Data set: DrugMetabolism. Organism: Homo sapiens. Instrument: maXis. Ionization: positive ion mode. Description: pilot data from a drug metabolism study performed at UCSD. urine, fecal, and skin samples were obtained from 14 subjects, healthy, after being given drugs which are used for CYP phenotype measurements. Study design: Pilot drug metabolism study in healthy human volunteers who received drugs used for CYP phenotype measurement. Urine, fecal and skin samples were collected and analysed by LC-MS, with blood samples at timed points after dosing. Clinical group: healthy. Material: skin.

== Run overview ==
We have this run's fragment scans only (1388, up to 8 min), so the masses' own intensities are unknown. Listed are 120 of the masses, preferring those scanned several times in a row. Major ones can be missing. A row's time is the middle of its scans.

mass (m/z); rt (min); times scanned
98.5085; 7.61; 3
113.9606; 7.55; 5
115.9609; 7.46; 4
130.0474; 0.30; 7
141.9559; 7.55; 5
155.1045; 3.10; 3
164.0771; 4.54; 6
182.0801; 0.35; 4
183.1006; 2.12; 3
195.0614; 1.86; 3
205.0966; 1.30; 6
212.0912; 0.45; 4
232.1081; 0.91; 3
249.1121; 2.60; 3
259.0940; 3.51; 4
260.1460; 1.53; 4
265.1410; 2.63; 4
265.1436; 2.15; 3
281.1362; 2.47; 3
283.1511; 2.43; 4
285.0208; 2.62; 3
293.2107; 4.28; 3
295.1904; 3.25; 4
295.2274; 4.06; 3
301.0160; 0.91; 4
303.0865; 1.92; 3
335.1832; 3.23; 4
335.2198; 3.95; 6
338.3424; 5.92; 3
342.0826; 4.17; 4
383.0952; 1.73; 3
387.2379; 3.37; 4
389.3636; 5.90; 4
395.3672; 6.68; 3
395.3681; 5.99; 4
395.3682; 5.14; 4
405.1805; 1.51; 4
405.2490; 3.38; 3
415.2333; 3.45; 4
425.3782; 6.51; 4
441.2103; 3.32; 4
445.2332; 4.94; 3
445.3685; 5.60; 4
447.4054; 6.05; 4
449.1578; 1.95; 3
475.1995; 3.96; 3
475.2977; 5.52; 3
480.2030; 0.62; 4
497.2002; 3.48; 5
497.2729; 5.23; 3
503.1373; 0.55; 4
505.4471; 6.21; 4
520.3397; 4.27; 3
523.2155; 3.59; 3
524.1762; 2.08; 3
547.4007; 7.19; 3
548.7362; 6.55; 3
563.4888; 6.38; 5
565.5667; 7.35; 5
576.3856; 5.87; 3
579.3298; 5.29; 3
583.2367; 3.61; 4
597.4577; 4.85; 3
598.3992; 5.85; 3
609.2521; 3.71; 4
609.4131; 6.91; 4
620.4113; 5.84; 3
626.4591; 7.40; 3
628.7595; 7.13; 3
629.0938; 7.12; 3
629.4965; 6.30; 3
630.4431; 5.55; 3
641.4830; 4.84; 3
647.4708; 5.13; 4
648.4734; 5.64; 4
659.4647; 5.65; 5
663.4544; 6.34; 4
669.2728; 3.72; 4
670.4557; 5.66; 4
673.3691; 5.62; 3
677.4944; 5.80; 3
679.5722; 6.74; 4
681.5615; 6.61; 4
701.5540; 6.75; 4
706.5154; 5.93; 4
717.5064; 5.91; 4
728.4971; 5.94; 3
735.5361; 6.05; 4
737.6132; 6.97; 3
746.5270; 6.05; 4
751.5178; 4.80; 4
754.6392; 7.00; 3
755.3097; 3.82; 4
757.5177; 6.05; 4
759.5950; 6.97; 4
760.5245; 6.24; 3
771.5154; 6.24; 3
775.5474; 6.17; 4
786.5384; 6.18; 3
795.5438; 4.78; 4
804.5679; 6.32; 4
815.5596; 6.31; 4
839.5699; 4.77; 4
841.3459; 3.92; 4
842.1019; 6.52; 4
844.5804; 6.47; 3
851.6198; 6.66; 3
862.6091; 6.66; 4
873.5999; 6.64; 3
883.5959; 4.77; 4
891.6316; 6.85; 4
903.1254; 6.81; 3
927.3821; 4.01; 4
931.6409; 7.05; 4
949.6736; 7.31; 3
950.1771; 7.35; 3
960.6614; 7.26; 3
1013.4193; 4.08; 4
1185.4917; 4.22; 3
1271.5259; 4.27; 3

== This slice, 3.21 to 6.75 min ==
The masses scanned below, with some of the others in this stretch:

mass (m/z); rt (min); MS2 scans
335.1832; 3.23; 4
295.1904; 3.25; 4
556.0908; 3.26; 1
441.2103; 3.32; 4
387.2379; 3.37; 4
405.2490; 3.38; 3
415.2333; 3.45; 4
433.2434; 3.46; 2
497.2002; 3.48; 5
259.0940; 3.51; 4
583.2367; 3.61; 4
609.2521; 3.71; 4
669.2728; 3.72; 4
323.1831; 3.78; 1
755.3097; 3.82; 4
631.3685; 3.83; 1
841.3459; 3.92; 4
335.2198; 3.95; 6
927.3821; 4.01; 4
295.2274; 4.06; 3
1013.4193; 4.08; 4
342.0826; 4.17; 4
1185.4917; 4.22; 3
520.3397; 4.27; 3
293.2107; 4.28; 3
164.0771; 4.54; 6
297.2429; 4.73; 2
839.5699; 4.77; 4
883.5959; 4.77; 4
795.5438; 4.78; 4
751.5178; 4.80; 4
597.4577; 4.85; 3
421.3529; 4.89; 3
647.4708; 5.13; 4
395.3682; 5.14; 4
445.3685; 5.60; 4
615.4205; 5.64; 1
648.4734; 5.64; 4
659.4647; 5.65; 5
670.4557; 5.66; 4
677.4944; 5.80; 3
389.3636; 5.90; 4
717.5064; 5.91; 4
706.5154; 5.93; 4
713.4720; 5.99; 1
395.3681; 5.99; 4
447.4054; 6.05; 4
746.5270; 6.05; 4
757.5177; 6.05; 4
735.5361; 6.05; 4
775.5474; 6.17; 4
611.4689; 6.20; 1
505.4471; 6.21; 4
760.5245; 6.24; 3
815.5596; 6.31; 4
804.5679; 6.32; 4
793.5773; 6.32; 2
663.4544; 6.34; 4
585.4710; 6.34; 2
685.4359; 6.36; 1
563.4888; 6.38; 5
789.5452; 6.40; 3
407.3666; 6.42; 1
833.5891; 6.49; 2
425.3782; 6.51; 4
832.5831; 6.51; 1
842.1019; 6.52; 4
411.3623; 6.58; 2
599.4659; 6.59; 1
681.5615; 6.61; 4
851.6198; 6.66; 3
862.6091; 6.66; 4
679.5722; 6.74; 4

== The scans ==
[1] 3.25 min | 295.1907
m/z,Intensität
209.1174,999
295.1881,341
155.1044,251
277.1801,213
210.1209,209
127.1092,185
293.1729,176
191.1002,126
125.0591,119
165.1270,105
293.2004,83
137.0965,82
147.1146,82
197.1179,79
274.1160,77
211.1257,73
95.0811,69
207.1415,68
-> The ion is C17H27O4+. Confidence 0.91.
Peak assignments:
  m/z 125.0591 C7H9O2+
  m/z 137.0965 C9H13O+
  m/z 147.1146 C11H15+
  m/z 155.1044 C9H15O2+
  m/z 165.1270 C11H17O+
  m/z 197.1179 C11H17O3+ (loss of C6H10O)
  m/z 209.1174 C12H17O3+ (loss of C5H10O)
  m/z 277.1801 C17H25O3+ (loss of H2O)
  m/z 295.1881 C17H27O4+ (precursor)

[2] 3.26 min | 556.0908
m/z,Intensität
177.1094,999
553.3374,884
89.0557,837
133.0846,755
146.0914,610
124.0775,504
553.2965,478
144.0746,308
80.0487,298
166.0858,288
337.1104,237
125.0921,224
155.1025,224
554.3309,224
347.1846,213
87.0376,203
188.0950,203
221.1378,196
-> By mass alone: 144.0746 C5H10N3O2+. No confident formula. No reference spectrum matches.

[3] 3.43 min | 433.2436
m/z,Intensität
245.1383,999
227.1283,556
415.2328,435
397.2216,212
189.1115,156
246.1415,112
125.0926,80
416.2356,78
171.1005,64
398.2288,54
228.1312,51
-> Tentative composition C21H37O9+.
Peak assignments:
  m/z 171.1005 C9H15O3+
  m/z 189.1115 C9H17O4+
  m/z 227.1283 C12H19O4+
  m/z 245.1383 C12H21O5+
  m/z 397.2216 C21H33O7+ (loss of 2 H2O)
  m/z 415.2328 C21H35O8+ (loss of H2O)

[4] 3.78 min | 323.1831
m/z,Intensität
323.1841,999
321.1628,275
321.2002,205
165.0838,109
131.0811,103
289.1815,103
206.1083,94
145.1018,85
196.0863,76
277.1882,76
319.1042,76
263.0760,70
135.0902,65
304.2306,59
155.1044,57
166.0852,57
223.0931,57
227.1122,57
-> Tentative composition C18H27O5+. This spectrum alone may not be enough to confirm it.

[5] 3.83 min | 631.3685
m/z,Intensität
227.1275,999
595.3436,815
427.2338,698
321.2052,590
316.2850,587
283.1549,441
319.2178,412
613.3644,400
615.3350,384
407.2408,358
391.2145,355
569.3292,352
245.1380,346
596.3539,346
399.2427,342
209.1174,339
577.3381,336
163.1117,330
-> Losses from the precursor: 2 H2O to 595.3436, 3 H2O to 577.3381. No confident formula. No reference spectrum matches.

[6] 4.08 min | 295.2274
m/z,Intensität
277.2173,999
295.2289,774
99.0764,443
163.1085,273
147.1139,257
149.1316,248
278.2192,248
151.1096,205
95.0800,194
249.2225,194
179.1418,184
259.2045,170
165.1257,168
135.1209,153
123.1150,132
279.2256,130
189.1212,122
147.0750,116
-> The ion is C18H31O3+. Confidence 1.00.
Peak assignments:
  m/z 123.1150 C9H15+
  m/z 149.1316 C11H17+
  m/z 151.1096 C10H15O+
  m/z 165.1257 C11H17O+
  m/z 179.1418 C12H19O+
  m/z 249.2225 C17H29O+ (loss of CH2O2)
  m/z 259.2045 C18H27O+ (loss of 2 H2O)
  m/z 277.2173 C18H29O2+ (loss of H2O)
  m/z 295.2289 C18H31O3+ (precursor)

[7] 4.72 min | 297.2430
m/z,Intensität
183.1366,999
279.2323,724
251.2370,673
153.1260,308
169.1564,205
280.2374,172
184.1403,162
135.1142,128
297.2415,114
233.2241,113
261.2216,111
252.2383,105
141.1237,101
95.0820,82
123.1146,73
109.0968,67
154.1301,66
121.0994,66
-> The ion is C18H33O3+. Confidence 1.00.
Peak assignments:
  m/z 121.0994 C9H13+
  m/z 123.1146 C9H15+
  m/z 153.1260 C10H17O+
  m/z 169.1564 C11H21O+
  m/z 183.1366 C11H19O2+
  m/z 233.2241 C17H29+ (loss of CH2O2 + H2O)
  m/z 251.2370 C17H31O+ (loss of CH2O2)
  m/z 261.2216 C18H29O+ (loss of 2 H2O)
  m/z 279.2323 C18H31O2+ (loss of H2O)
  m/z 297.2415 C18H33O3+ (precursor)

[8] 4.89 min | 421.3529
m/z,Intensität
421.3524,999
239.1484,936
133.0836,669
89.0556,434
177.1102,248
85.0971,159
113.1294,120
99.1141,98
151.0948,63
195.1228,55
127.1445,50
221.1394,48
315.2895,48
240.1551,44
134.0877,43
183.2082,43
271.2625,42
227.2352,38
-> C23H49O6+; most likely C23H48O6 as [M+H]+. No structure assigned. Confidence 0.97. Likely class: Organooxygen compounds.
Peak assignments:
  m/z 151.0948 C6H15O4+
  m/z 183.2082 C13H27+
  m/z 195.1228 C8H19O5+
  m/z 227.2352 C15H31O+
  m/z 239.1484 C10H23O6+
  m/z 271.2625 C17H35O2+
  m/z 315.2895 C19H39O3+
  m/z 421.3524 C23H49O6+ (precursor)
Ranked candidates for C23H48O6 [M+H]+:
  2-[2-[2-[2-(2-tridecoxyethoxy)ethoxy]ethoxy]ethoxy]ethanol, CCCCCCCCCCCCCOCCOCCOCCOCCOCCO, p=0.46
  CC(C)CC(C)CC(C)CC(C)COCCOCCOCCOCCOCCO, p=0.04
  CC(C)CC(C)CCCC(C)CCOCCOCCOCCOCCOCCO, p=0.03
  something else, p=0.47

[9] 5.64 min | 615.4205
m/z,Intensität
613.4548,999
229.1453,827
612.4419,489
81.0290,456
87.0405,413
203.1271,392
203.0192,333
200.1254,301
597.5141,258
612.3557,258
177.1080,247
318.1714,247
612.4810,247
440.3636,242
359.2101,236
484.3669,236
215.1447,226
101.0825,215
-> No confident formula. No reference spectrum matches.

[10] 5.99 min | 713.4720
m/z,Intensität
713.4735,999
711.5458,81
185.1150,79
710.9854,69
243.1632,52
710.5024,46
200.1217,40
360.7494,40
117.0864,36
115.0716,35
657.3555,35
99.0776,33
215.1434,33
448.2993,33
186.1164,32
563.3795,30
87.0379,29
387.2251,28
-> Tentative composition C37H71NaO9P+. Another ion of the same compound would help confirm this.

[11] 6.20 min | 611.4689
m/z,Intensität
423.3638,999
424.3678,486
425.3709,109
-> C39H63O5+; most likely C39H62O5 as [M+H]+. No structure assigned. Confidence 0.88. Likely class: Prenol lipids.
Peak assignments:
  m/z 423.3638 C30H47O+

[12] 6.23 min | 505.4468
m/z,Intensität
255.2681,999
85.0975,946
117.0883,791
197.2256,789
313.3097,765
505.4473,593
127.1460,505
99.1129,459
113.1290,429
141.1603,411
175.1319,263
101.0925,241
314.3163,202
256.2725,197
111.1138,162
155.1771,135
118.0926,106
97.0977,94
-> Tentative composition C29H61O6+.

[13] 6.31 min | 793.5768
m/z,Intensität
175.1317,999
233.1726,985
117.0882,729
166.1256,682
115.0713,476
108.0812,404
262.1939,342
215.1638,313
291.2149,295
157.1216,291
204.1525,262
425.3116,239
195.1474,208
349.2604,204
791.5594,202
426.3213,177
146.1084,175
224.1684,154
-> Tentative composition C44H83NaO8P+. Another ion of the same compound would help confirm this. Confidence 0.77.
Peak assignments:
  m/z 157.1216 C9H17O2+
  m/z 175.1317 C9H19O3+
  m/z 215.1638 C12H23O3+
  m/z 233.1726 C12H25O4+
  m/z 291.2149 C15H31O5+

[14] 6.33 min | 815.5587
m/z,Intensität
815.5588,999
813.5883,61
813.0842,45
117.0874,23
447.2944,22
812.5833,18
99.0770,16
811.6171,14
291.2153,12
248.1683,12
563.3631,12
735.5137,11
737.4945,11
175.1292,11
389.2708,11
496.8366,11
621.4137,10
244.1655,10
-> The ion is C46H81NaO8P+. Another ion of the same compound would help confirm this.

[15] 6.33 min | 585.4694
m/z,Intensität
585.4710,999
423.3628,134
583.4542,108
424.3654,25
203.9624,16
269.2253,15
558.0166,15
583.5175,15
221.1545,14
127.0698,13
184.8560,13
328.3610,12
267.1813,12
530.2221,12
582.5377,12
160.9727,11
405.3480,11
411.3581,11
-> Tentative composition C32H66NaO7+. Another ion of the same compound would help confirm this.

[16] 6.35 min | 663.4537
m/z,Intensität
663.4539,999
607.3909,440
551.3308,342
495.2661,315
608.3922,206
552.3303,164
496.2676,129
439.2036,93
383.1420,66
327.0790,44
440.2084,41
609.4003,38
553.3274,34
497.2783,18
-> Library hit: Tris(2,4-di-tert-butylphenyl)phosphate; C42H63O4P; [M+H]+; CC(C)(C)c1ccc(OP(=O)(Oc2ccc(C(C)(C)C)cc2C(C)(C)C)Oc2ccc(C(C)(C)C)cc2C(C)(C)C)c(C(C)(C)C)c1. Compound class: Organic acids and derivatives > Organic phosphoric acids and derivatives.
Peak assignments:
  m/z 383.1420 C22H24O4P+
  m/z 439.2036 C26H32O4P+
  m/z 495.2661 C30H40O4P+
  m/z 497.2783 C30H42O4P+
  m/z 551.3308 C34H48O4P+
  m/z 607.3909 C38H56O4P+ (loss of C4H8)
  m/z 609.4003 C38H58O4P+ (loss of C4H6)
  m/z 663.4539 C42H64O4P+ (precursor)

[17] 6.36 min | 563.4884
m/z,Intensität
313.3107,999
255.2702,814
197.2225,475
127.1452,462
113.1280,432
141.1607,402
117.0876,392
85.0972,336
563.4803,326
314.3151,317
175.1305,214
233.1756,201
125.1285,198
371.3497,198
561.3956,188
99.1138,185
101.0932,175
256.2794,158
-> C32H67O7+; most likely C32H66O7 as [M+H]+. No structure assigned. Much of the strong signal is not assigned to this ion.

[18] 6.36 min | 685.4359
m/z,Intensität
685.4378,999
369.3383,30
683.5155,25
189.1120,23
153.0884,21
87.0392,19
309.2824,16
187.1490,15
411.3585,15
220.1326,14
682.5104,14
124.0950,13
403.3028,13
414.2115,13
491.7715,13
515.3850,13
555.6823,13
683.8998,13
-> Elutes with scan 16, and the two masses fit one molecule, C42H63O4P, as [M+H]+ there and [M+Na]+ here. That would make the ion C42H63NaO4P+.

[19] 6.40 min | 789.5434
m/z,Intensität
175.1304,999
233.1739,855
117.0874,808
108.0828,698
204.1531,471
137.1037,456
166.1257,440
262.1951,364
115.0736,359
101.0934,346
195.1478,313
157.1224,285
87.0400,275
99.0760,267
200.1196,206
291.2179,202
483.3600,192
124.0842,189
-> Tentative composition C46H78O8P+. Another ion of the same compound would help confirm this.

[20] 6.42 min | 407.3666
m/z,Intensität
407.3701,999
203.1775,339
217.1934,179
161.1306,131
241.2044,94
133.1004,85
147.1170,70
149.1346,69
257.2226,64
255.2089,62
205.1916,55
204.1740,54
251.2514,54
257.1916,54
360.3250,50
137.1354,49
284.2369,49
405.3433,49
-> Tentative composition C30H47+. Confidence 0.68.
Peak assignments:
  m/z 133.1004 C10H13+
  m/z 147.1170 C11H15+
  m/z 161.1306 C12H17+
  m/z 203.1775 C15H23+
  m/z 217.1934 C16H25+
  m/z 255.2089 C19H27+
  m/z 257.2226 C19H29+
  m/z 407.3701 C30H47+ (precursor)
Ranked candidates:
  Betulin, C=C(C)C1CCC2(CO)CCC3(C)C(CCC4C5(C)CCC(O)C(C)(C)C5CCC43C)C12 as [M+H-2H2O]+, p=0.07
  CC1=CCCC2C1(C)CCC1C2(C)CCC2(C)C3=CC=C(C(C)C)C3(C)CCC12C as [M+H]+, p=0.03
  3-epi-glochidiol, C=C(C)C1CCC2(C)CCC3(C)C(CCC4C5(C)C(O)CC(O)C(C)(C)C5CCC43C)C12 as [M+H-2H2O]+, p=0.03
  something else, p=0.87

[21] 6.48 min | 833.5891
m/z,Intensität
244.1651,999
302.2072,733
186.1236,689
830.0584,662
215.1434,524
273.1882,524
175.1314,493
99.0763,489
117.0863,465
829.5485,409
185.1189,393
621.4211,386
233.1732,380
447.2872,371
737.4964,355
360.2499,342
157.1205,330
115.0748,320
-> Tentatively the lipid PC 40:7 (C48H82NO8P, [M+H]+). The selected precursor is its M+1 isotope peak. Confidence 0.57.

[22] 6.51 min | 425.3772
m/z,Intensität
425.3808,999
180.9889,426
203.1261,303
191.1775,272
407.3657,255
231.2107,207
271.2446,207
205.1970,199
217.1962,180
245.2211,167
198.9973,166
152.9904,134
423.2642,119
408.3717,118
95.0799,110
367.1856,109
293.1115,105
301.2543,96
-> Tentative composition C30H49O+.

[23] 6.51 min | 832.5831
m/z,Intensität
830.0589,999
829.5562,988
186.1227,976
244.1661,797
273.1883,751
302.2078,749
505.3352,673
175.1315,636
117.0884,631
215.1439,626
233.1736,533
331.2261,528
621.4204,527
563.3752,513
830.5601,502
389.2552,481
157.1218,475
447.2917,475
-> Tentative composition C48H83NO8P+. A better scan would help confirm this. Confidence 0.73.
Peak assignments:
  m/z 157.1218 C9H17O2+
  m/z 175.1315 C9H19O3+
  m/z 215.1439 C15H19O+
  m/z 233.1736 C12H25O4+
  m/z 331.2261 C21H31O3+

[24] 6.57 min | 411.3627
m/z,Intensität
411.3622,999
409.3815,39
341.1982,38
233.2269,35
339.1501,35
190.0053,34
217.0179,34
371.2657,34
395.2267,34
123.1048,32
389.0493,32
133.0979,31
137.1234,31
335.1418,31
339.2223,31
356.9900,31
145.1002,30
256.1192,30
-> Tentative composition C29H47O+. A better scan would help confirm this.

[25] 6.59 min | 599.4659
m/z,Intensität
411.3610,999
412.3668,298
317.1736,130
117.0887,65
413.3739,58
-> C38H63O5+; most likely C38H62O5 as [M+H]+. No structure assigned. Confidence 0.71.
Peak assignments:
  m/z 317.1736 C19H25O4+
  m/z 411.3610 C29H47O+
  m/z 413.3739 C29H49O+
Ranked candidates for C38H62O5 [M+H]+:
  CCC(CCC(C)C1CCC2C3C(=O)C=C4CC(OC(=O)CCCCCCCC(=O)O)CCC4(C)C3CCC12C)C(C)C (in silico), p=0.15
  something else, p=0.85

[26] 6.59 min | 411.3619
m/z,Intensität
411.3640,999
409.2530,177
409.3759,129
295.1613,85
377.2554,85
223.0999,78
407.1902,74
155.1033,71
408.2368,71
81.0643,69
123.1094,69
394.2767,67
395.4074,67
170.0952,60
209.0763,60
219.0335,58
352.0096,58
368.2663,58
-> Tentative composition C29H47O+. A better scan would help confirm this.

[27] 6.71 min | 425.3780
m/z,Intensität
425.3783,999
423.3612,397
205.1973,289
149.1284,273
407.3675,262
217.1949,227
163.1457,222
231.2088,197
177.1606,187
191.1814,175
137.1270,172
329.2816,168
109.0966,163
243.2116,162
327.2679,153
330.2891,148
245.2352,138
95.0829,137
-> The ion is C30H49O+.

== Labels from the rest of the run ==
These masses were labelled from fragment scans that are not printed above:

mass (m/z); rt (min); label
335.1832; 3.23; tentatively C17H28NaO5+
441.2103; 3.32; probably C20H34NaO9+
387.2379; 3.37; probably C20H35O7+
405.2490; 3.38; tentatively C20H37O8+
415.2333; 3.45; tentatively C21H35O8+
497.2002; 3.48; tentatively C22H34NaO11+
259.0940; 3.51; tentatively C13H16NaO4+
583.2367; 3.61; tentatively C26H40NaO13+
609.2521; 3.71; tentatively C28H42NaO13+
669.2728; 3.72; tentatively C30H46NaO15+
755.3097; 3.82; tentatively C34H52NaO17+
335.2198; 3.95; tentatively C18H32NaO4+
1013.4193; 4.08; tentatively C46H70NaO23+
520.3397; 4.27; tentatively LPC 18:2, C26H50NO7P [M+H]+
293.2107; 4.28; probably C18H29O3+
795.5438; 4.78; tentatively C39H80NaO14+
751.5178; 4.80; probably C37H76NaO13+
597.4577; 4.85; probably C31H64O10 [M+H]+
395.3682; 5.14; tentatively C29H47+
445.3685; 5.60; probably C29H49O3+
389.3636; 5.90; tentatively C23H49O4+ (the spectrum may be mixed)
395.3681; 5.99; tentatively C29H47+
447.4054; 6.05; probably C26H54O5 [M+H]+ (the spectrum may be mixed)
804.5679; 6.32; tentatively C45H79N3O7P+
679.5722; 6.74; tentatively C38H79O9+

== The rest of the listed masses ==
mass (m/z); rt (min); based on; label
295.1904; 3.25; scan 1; C17H27O4+
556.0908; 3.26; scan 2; not assigned
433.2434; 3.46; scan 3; tentatively C21H37O9+
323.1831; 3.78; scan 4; tentatively C18H27O5+
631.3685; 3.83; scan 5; not assigned
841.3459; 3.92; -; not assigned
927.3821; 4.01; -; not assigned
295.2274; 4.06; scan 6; C18H31O3+
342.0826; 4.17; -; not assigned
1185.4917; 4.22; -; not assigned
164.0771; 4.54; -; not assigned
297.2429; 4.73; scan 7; C18H33O3+
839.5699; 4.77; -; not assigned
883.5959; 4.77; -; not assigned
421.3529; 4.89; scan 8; probably C23H48O6 [M+H]+
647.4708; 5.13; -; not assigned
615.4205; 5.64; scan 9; not assigned
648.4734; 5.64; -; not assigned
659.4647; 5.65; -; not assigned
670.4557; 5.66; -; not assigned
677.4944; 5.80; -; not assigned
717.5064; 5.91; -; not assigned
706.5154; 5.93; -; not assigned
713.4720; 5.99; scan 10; tentatively C37H71NaO9P+
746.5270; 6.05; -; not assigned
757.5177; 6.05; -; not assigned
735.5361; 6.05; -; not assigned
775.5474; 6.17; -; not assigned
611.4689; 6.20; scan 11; probably C39H62O5 [M+H]+
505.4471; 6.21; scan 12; tentatively C29H61O6+
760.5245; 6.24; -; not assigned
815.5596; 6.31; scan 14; probably C46H81NaO8P+
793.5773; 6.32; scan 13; tentatively C44H83NaO8P+
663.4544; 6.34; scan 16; putatively Tris(2,4-di-tert-butylphenyl)phosphate, C42H63O4P [M+H]+, usually a lab contaminant
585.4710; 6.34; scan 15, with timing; probably [M+Na]+ of the molecule that gives 563.4888 (C32H66O7)
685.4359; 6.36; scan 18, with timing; probably [M+Na]+ of the molecule that gives 663.4544 (putatively Tris(2,4-di-tert-butylphenyl)phosphate), usually a lab contaminant
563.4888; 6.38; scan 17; probably C32H66O7 [M+H]+ (the spectrum may be mixed)
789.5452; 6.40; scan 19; tentatively C46H78O8P+
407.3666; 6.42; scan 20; tentatively C30H47+
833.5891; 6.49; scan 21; perhaps an isotope peak of C48H83NO8P+
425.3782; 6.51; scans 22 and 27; tentatively C30H49O+
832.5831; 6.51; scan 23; tentatively C48H83NO8P+
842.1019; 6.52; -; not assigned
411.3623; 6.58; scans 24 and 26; tentatively C29H47O+
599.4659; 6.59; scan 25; probably C38H62O5 [M+H]+
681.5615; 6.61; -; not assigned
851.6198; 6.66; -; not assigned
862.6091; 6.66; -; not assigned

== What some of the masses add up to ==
- At 6.34 min, 2 masses probably come from one molecule, putatively Tris(2,4-di-tert-butylphenyl)phosphate (C42H63O4P), usually a lab contaminant: 663.4544 [M+H]+ and 685.4359 [M+Na]+.
- At 6.38 min, 2 masses probably come from one molecule, C32H66O7: 563.4888 [M+H]+ and 585.4710 [M+Na]+.